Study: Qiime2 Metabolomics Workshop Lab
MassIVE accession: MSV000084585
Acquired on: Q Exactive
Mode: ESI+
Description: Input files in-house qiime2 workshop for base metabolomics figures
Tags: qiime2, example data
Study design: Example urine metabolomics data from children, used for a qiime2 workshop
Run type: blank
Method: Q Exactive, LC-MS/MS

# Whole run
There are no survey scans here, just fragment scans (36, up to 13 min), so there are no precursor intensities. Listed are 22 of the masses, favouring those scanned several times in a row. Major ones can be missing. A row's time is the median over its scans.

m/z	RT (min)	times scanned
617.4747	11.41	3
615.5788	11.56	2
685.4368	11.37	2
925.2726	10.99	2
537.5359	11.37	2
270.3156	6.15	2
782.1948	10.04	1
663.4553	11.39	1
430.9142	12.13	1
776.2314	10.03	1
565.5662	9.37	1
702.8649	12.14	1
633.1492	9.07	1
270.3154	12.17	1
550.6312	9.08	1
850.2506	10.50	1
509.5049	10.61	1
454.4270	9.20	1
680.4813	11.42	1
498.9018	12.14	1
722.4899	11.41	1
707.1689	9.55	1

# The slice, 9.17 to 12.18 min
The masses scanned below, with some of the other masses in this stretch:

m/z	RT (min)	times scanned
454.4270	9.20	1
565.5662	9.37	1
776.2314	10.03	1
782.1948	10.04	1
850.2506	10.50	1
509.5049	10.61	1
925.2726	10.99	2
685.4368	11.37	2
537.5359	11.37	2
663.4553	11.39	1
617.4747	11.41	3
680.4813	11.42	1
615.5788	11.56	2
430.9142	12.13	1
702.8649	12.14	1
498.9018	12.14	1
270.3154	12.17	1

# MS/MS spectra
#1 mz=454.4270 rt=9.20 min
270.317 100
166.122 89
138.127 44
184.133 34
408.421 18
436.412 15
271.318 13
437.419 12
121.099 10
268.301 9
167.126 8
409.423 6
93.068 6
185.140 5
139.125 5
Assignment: Tentatively 10-(octadecylamino)-10-oxodecanoic acid, CCCCCCCCCCCCCCCCCCNC(=O)CCCCCCCCC(=O)O or a related isomer (C28H55NO3, [M+H]+). (p = 0.69). Class: Fatty Acyls.
Peaks:
93.068 C7H9+
138.127 C9H16N+
166.122 C10H16NO+
184.133 C10H18NO2+
268.301 C18H38N+
270.317 C18H40N+
408.421 C27H54NO+ (CH2O2 lost)
436.412 C28H54NO2+ (H2O lost)

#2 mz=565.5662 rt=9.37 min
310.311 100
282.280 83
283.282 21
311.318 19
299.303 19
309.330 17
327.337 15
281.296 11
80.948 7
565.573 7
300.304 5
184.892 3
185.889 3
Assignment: Likely N-[2-(hexadecanoylamino)ethyl]octadecanamide, CCCCCCCCCCCCCCCCCC(=O)NCCNC(=O)CCCCCCCCCCCCCCC or a close isomer (C36H72N2O2, [M+H]+). (p = 0.73). Class: Fatty Acyls.
Peaks:
281.296 C18H37N2+
282.280 C18H36NO+
299.303 C18H39N2O+
310.311 C20H40NO+
327.337 C20H43N2O+

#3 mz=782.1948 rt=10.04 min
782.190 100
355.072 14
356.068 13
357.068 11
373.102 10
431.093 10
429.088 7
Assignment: Reads as siloxane background ion. A better scan would help confirm this. (p = 0.83)

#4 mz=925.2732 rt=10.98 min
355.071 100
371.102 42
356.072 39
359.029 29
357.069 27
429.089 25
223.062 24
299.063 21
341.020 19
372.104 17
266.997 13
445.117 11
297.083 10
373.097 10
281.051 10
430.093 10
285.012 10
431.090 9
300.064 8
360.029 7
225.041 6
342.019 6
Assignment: Reads as siloxane background ion. (p = 0.95)

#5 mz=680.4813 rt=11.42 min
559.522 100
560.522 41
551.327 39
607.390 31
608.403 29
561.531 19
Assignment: Tentative composition C42H67NO4P+. (p = 0.84). Class: Organic phosphoric acids and derivatives. A better scan would help confirm this.
Peaks:
551.327 C34H48O4P+
559.522 C41H67+
560.522 C40H66N+
607.390 C38H56O4P+ (C4H11N lost)

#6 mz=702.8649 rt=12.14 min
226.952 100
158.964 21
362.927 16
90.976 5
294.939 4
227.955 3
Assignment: Reads as salt cluster ion. A better scan would help confirm this. (p = 0.51)

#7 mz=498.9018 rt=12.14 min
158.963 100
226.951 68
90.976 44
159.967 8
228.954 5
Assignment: Reads as salt cluster ion. (p = 0.96)

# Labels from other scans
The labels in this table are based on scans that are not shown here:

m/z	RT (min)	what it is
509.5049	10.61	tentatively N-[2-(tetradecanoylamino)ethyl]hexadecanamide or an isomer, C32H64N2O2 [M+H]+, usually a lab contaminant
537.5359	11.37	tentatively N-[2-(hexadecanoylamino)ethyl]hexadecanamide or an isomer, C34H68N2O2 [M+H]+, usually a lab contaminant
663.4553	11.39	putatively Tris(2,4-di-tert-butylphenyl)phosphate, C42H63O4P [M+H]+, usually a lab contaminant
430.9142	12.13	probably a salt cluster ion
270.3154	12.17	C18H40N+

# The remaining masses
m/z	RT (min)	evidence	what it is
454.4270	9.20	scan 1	tentatively 10-(octadecylamino)-10-oxodecanoic acid or an isomer, C28H55NO3 [M+H]+, usually a lab contaminant
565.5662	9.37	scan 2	likely N-[2-(hexadecanoylamino)ethyl]octadecanamide or an isomer, C36H72N2O2 [M+H]+, usually a lab contaminant
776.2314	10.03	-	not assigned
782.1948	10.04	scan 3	probably a siloxane background ion
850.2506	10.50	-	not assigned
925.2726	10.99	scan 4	probably a siloxane background ion
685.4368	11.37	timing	probably [M+Na]+ of the molecule that gives 663.4553 (putatively Tris(2,4-di-tert-butylphenyl)phosphate), usually a lab contaminant
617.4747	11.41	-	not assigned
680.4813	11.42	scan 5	tentatively C42H67NO4P+
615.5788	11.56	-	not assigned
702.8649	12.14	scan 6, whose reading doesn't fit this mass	not assigned
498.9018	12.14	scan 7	probably a salt cluster ion

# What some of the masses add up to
- At 11.39 min, 2 masses probably come from one molecule, putatively Tris(2,4-di-tert-butylphenyl)phosphate (C42H63O4P), usually a lab contaminant: 663.4553 [M+H]+ and 685.4368 [M+Na]+.